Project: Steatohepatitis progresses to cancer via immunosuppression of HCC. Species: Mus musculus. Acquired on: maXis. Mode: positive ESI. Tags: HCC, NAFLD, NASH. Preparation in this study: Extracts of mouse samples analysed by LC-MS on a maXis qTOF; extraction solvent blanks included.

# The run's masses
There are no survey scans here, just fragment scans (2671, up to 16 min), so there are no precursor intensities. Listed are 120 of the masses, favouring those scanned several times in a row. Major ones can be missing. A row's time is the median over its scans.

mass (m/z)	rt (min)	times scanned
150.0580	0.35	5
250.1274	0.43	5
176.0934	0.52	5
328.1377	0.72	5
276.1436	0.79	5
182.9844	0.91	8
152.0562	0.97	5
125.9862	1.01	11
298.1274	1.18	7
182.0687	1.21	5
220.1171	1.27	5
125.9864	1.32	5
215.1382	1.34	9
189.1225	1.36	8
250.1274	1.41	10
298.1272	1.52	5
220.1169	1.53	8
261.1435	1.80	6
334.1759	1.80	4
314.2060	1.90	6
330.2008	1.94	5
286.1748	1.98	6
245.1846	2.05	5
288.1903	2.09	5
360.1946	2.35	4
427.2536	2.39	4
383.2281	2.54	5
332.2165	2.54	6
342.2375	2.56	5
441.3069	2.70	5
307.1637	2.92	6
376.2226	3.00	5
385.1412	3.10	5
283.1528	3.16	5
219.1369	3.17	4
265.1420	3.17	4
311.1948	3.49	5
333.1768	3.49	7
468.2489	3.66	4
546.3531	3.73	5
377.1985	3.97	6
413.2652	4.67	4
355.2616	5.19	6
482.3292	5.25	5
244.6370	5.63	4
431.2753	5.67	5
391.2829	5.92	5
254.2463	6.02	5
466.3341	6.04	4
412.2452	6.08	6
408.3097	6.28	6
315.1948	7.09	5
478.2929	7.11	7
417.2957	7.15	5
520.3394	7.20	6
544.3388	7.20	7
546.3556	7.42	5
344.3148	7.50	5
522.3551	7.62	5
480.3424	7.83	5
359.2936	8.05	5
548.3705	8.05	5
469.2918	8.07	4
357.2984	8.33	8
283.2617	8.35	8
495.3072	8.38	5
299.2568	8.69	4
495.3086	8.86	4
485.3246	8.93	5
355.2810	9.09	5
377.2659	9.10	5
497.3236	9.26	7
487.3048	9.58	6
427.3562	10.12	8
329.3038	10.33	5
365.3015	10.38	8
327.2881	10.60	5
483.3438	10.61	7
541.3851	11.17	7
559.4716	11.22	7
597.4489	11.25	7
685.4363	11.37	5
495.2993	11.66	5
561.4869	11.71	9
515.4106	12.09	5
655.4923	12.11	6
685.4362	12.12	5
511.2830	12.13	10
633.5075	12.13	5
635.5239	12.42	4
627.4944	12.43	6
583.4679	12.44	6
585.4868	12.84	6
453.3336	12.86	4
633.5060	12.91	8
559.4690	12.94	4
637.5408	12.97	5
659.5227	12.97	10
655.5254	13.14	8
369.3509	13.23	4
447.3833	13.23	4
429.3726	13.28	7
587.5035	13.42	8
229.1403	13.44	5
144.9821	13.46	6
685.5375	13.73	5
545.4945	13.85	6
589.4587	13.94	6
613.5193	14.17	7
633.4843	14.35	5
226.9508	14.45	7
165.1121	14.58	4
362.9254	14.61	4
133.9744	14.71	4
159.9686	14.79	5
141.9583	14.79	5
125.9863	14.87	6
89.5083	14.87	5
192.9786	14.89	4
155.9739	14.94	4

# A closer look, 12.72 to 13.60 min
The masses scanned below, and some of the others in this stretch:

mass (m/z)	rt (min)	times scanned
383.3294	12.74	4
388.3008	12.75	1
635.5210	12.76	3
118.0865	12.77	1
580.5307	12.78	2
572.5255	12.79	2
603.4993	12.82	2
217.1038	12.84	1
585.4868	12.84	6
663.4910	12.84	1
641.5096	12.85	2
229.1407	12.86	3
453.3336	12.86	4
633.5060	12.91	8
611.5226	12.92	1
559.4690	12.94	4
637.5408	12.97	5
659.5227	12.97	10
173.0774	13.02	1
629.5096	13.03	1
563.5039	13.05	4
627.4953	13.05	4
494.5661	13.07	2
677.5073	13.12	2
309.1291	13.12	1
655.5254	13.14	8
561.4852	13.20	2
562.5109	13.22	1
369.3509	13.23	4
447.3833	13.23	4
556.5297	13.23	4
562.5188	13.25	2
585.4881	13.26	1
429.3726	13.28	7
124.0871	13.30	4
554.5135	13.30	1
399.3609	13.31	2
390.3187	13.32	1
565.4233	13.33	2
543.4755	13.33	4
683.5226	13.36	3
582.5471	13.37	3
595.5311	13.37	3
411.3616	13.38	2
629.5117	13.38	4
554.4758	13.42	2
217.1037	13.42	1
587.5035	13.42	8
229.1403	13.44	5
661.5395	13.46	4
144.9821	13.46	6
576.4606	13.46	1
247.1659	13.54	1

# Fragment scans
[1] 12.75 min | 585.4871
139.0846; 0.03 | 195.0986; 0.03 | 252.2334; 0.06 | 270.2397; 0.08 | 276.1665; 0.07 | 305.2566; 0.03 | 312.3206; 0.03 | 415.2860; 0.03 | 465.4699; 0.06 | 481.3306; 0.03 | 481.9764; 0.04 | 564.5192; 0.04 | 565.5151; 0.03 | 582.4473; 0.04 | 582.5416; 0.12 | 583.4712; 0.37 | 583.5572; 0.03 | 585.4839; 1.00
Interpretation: Ion formula probably C38H65O4+. A better scan would help confirm this.

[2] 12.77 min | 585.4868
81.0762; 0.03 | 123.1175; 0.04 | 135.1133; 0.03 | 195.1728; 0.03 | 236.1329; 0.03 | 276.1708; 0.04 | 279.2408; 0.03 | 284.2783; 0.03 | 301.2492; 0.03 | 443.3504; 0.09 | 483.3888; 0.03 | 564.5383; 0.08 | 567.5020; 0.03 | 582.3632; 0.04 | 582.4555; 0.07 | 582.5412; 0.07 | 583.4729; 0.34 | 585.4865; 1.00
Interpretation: Ion formula probably C38H65O4+. A better scan would help confirm this.

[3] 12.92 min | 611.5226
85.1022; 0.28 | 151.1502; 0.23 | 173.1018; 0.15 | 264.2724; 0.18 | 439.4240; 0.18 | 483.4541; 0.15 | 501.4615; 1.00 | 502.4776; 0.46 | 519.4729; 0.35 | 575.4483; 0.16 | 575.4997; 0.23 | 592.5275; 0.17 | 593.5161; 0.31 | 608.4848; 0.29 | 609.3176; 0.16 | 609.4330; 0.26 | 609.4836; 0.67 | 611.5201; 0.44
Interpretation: Neutral losses: H2O to 593.5161, 2 H2O to 575.4997. Small ions: 85.1022 C6H13+.

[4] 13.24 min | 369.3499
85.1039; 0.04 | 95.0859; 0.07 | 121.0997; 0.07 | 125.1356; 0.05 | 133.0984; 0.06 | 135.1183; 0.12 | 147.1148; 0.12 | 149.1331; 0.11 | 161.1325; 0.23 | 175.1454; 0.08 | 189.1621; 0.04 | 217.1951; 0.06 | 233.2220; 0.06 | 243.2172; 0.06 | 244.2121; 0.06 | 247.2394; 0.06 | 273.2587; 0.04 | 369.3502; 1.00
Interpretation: The ion is C27H45+. Confidence 0.95.
Structure candidates, most likely first:
  10% Cholesterol, CC(C)CCCC(C)C1CCC2C3CC=C4CC(O)CCC4(C)C3CCC12C as [M+H-H2O]+
  5% C=CC(C(C)C)C(C)C1CCC2C3CC=C4CCCCC4(C)C3CCC12C as [M+H]+
  85% something else
Annotated peaks:
  95.0859 C7H11+
  121.0997 C9H13+
  147.1148 C11H15+
  149.1331 C11H17+
  161.1325 C12H17+
  189.1621 C14H21+ loss of C13H24
  217.1951 C16H25+ loss of C11H20
  247.2394 C18H31+ loss of C9H14
  273.2587 C20H33+ loss of C7H12
  369.3502 C27H45+ precursor

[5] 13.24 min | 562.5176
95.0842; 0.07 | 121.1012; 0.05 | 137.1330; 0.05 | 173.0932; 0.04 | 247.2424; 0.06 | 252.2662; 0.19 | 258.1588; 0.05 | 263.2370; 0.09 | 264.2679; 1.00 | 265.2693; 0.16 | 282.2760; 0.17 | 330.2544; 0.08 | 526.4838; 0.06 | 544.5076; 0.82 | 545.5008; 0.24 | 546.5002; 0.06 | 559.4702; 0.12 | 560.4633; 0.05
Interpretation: Cer 18:1;O2/18:2, C36H67NO3, [M+H]+; ceramide by its class-specific fragments. Double-bond positions are not determined.
Annotated peaks:
  95.0842 C7H11+
  121.1012 C9H13+
  137.1330 C10H17+
  247.2424 C18H31+
  252.2662 C17H34N+
  263.2370 C18H31O+
  264.2679 C18H34N+
  282.2760 C18H36NO+
  544.5076 C36H66NO2+ loss of H2O

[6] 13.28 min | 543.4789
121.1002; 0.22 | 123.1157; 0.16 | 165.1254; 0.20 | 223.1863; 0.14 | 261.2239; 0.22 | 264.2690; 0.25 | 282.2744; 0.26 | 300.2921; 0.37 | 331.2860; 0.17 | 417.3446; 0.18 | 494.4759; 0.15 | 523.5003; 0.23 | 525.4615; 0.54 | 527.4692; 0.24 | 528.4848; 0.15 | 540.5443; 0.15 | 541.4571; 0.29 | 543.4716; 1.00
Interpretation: Ion formula probably C36H63O3+. A better scan would help confirm this. Much of the strong signal is not assigned to this ion.

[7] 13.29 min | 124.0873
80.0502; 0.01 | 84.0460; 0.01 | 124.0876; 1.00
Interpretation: Likely formula C6H9N3 ([M+H]+, ion C6H10N3+).

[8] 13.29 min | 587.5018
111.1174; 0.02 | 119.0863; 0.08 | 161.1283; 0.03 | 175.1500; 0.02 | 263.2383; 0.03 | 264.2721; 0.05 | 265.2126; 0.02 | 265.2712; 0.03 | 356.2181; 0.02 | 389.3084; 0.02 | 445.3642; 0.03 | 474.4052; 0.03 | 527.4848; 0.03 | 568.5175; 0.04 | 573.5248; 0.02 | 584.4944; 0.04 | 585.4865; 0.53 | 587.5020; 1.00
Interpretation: Ion formula probably C38H67O4+. A better scan would help confirm this.

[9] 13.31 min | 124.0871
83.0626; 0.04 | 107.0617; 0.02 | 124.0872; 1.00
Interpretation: The ion is C6H10N3+. A better scan would help confirm this.

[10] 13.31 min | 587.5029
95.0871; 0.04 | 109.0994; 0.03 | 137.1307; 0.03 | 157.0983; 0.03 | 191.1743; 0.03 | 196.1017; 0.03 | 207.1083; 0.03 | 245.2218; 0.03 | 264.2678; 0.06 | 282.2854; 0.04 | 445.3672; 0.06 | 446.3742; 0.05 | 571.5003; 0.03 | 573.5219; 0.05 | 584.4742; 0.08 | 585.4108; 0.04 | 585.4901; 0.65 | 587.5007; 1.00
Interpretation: Ion formula probably C36H68NaO4+. Another ion of the same compound would help confirm this.

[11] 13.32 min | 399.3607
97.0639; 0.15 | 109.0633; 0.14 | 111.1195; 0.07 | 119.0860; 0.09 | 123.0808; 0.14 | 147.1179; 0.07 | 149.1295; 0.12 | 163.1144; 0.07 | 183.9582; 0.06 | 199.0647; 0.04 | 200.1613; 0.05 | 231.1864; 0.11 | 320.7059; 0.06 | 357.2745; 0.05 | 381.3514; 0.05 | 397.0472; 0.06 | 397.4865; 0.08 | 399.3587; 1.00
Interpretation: Likely formula C28H46O ([M+H]+, ion C28H47O+).

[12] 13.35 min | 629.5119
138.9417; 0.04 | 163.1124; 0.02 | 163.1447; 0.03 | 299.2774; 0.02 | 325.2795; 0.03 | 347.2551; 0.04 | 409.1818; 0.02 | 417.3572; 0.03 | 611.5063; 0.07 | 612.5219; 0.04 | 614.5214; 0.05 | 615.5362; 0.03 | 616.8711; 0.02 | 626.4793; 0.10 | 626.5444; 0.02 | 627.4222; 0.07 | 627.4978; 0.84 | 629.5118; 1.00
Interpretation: Ion formula probably C38H70NaO5+. Another ion of the same compound would help confirm this.

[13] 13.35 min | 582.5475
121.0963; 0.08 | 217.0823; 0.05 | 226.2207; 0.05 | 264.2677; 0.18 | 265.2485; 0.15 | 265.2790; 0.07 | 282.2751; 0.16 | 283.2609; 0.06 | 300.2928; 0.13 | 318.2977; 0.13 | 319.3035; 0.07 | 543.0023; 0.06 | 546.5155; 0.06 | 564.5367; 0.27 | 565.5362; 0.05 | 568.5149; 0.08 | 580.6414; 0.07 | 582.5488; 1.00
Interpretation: Tentatively the lipid Cer 36:1;O3 (C36H71NO4, [M+H]+).

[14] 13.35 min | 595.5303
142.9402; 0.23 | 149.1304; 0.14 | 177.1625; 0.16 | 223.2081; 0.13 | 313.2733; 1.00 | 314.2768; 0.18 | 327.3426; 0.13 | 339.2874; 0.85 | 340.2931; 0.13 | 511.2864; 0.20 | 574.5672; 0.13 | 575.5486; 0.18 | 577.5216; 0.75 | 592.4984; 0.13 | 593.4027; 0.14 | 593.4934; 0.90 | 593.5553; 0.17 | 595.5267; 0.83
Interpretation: Ion formula probably C37H71O5+.

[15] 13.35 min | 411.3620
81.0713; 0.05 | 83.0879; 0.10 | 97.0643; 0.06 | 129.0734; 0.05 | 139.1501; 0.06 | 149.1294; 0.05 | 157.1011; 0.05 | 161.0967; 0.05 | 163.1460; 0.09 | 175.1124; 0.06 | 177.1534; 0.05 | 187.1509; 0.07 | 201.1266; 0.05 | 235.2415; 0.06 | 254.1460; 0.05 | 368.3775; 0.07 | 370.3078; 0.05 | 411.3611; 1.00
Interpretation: Ion formula probably C29H47O+. A better scan would help confirm this.

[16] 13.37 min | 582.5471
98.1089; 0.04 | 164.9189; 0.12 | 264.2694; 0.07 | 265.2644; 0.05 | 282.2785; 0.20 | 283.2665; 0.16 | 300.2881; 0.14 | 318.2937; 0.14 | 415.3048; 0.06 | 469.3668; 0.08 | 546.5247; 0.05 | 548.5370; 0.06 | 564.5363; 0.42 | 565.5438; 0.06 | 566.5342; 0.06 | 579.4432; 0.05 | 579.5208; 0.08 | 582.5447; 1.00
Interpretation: Tentatively the lipid Cer 36:1;O3 (C36H71NO4, [M+H]+). Confidence 0.65.
Annotated peaks:
  264.2694 C18H34N+
  282.2785 C18H36NO+
  300.2881 C18H38NO2+
  546.5247 C36H68NO2+ loss of 2 H2O
  564.5363 C36H70NO3+ loss of H2O
  582.5447 C36H72NO4+ precursor

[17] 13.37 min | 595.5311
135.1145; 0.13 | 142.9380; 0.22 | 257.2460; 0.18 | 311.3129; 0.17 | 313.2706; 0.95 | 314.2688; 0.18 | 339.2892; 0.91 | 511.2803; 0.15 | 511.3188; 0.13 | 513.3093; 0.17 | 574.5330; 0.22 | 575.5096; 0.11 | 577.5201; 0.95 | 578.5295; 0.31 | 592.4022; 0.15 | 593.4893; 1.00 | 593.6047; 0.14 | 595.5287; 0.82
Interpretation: The ion is C37H71O5+. Confidence 0.91.
Annotated peaks:
  257.2460 C16H33O2+
  313.2706 C19H37O3+
  339.2892 C21H39O3+
  577.5201 C37H69O4+ loss of H2O
  595.5287 C37H71O5+ precursor

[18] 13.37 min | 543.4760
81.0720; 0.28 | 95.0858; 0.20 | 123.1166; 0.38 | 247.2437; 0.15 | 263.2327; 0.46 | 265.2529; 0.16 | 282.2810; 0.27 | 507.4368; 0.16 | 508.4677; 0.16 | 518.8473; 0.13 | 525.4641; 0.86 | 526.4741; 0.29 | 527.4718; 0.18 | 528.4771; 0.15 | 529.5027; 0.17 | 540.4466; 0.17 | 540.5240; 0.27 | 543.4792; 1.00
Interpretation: Ion formula probably C36H63O3+. A better scan would help confirm this.

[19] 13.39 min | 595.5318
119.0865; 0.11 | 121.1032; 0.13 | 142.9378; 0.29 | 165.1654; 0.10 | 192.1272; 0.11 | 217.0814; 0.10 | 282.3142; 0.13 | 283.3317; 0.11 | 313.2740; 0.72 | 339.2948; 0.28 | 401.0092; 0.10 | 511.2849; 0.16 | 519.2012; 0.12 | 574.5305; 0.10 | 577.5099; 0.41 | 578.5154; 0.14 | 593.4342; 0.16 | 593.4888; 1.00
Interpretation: Ion formula probably C37H71O5+. Much of the strong signal is not assigned to this ion.

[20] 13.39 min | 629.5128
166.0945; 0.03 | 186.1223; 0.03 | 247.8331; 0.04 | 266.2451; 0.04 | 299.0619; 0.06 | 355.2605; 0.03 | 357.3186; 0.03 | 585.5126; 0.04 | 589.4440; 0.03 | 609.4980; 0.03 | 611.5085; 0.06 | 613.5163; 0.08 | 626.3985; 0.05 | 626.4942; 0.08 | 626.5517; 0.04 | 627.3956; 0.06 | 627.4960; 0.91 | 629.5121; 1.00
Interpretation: Ion formula probably C38H70NaO5+. Another ion of the same compound would help confirm this.

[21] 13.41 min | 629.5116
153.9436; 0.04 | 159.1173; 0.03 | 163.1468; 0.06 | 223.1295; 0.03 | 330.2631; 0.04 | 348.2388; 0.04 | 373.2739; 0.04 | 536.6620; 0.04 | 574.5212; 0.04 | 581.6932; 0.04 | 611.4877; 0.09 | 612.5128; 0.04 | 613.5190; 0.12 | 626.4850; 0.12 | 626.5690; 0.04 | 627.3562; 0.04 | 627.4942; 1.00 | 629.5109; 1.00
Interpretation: Ion formula probably C40H69O5+. A better scan would help confirm this.

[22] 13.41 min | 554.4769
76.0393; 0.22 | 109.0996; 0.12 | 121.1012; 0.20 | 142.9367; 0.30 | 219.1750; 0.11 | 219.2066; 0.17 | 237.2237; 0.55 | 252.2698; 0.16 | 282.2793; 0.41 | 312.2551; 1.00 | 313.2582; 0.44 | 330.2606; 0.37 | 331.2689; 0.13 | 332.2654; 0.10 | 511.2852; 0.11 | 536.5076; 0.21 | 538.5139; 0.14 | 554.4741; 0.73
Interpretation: Ion formula probably C33H64NO5+. Confidence 0.61.
Structure candidates for C33H63NO5 [M+H]+, most likely first:
  20% Topostin B-553, CCCCCCCCCCCCCC(CC(=O)NCC(=O)O)OC(=O)CCCCCCCCCCCC(C)C
  6% 2-(9-tetradecanoyloxyheptadecanoylamino)acetic acid, CCCCCCCCCCCCCC(=O)OC(CCCCCCCC)CCCCCCCC(=O)NCC(=O)O
  4% 2-(9-undecanoyloxyicosanoylamino)acetic acid, CCCCCCCCCCCC(CCCCCCCC(=O)NCC(=O)O)OC(=O)CCCCCCCCCC
  4% 2-(9-decanoyloxyhenicosanoylamino)acetic acid, CCCCCCCCCCCCC(CCCCCCCC(=O)NCC(=O)O)OC(=O)CCCCCCCCC
  3% 2-(9-dodecanoyloxynonadecanoylamino)acetic acid, CCCCCCCCCCCC(=O)OC(CCCCCCCCCC)CCCCCCCC(=O)NCC(=O)O
  63% something else
Annotated peaks:
  76.0393 C2H6NO2+
  109.0996 C8H13+
  121.1012 C9H13+
  219.1750 C15H23O+
  252.2698 C17H34N+
  282.2793 C18H36NO+
  312.2551 C18H34NO3+
  330.2606 C18H36NO4+
  554.4741 C33H64NO5+ precursor

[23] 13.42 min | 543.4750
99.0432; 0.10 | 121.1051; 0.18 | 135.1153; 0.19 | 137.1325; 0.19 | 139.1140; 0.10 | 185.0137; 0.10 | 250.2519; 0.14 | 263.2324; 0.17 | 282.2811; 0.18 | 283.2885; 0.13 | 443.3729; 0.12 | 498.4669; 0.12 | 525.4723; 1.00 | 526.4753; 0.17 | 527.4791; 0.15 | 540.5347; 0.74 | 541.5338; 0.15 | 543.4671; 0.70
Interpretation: Small ions: 137.1325 C10H17+.

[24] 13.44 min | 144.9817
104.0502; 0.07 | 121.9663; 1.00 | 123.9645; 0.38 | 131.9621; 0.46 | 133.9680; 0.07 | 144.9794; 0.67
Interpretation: Likely inorganic or metal-containing ion. Confidence 0.80.

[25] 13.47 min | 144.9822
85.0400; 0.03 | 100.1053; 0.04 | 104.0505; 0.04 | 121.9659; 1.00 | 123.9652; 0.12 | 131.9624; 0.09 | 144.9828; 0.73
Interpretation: Ion formula probably C2H7ClO3P+. A better scan would help confirm this. Much of the strong signal is not assigned to this ion.

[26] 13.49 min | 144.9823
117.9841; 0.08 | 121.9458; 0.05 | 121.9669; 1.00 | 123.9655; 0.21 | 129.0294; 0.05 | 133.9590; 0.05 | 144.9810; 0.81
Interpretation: Ion formula probably C2H7ClO3P+. A better scan would help confirm this. Much of the strong signal is not assigned to this ion.

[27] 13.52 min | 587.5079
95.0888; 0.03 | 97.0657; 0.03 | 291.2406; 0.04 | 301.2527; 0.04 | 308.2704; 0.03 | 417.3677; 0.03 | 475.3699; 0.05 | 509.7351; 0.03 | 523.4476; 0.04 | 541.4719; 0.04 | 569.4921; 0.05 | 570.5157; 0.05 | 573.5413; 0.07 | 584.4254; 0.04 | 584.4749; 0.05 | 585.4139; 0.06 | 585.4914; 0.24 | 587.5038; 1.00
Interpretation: Ion formula probably C38H67O4+. A better scan would help confirm this.

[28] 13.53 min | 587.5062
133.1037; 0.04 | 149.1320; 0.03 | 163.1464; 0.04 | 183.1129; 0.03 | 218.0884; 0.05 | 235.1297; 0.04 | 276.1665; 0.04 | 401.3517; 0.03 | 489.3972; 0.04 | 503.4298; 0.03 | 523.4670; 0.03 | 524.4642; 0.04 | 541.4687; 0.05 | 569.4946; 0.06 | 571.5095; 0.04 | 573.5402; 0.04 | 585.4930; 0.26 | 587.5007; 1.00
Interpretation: Ion formula probably C38H67O4+. A better scan would help confirm this.

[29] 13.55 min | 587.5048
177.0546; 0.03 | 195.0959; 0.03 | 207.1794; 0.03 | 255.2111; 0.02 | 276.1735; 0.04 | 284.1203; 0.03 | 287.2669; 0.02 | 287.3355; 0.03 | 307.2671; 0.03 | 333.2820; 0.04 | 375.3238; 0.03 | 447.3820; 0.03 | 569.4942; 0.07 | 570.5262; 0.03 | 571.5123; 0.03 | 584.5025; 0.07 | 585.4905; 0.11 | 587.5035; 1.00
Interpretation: Ion formula probably C38H67O4+. A better scan would help confirm this.

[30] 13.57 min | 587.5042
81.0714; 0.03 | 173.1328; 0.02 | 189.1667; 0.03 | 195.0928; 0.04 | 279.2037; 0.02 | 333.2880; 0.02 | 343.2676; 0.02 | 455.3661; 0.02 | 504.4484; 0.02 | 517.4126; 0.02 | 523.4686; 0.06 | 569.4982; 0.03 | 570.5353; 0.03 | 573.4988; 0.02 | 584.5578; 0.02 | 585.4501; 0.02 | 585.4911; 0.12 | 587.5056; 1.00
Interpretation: Ion formula probably C38H67O4+. A better scan would help confirm this.

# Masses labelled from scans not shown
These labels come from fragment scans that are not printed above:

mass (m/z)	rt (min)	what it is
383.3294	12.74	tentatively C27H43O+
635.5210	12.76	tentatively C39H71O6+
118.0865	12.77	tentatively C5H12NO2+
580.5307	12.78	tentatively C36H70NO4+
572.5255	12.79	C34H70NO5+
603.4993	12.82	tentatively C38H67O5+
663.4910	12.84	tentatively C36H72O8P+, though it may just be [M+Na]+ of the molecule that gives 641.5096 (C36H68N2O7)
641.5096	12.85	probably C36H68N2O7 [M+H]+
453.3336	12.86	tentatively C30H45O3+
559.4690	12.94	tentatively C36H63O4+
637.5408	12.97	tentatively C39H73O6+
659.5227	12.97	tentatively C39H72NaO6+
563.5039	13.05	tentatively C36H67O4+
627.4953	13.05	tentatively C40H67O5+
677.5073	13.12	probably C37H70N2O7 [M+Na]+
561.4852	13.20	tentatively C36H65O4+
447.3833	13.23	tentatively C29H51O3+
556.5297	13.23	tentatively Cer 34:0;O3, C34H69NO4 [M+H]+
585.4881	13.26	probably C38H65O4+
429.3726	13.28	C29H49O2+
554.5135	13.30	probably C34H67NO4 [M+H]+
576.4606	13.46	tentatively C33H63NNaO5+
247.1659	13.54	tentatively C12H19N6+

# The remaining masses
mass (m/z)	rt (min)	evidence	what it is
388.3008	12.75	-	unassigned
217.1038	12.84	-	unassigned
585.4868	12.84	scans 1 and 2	tentatively C38H65O4+
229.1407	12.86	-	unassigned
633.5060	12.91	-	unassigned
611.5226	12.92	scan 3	unassigned
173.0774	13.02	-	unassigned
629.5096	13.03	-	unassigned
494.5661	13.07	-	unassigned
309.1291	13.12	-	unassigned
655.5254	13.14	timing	probably [M+H]+ of the molecule that gives 677.5073 (C37H70N2O7)
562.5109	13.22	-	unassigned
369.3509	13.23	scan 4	C27H45+
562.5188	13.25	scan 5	Cer 18:1;O2/18:2, C36H67NO3 [M+H]+
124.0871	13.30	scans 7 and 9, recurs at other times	probably C6H9N3 [M+H]+ (perhaps background, or a peak's tail)
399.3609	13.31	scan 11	probably C28H46O [M+H]+
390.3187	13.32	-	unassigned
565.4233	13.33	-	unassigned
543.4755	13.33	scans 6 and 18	tentatively C36H63O3+ (the spectrum may be mixed)
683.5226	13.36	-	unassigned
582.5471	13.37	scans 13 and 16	tentatively Cer 36:1;O3, C36H71NO4 [M+H]+
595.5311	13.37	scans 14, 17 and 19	tentatively C37H71O5+
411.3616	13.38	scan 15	tentatively C29H47O+
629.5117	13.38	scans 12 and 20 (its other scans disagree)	tentatively C38H70NaO5+
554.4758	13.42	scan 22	tentatively C33H64NO5+
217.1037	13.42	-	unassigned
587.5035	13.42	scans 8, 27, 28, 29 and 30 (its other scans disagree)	tentatively C38H67O4+
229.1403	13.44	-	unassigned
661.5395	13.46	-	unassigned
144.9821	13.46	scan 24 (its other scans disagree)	probably an inorganic or metal-containing ion

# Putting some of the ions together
- At 13.12 min, 2 masses probably come from one molecule, C37H70N2O7: 677.5073 [M+Na]+ and 655.5254 [M+H]+.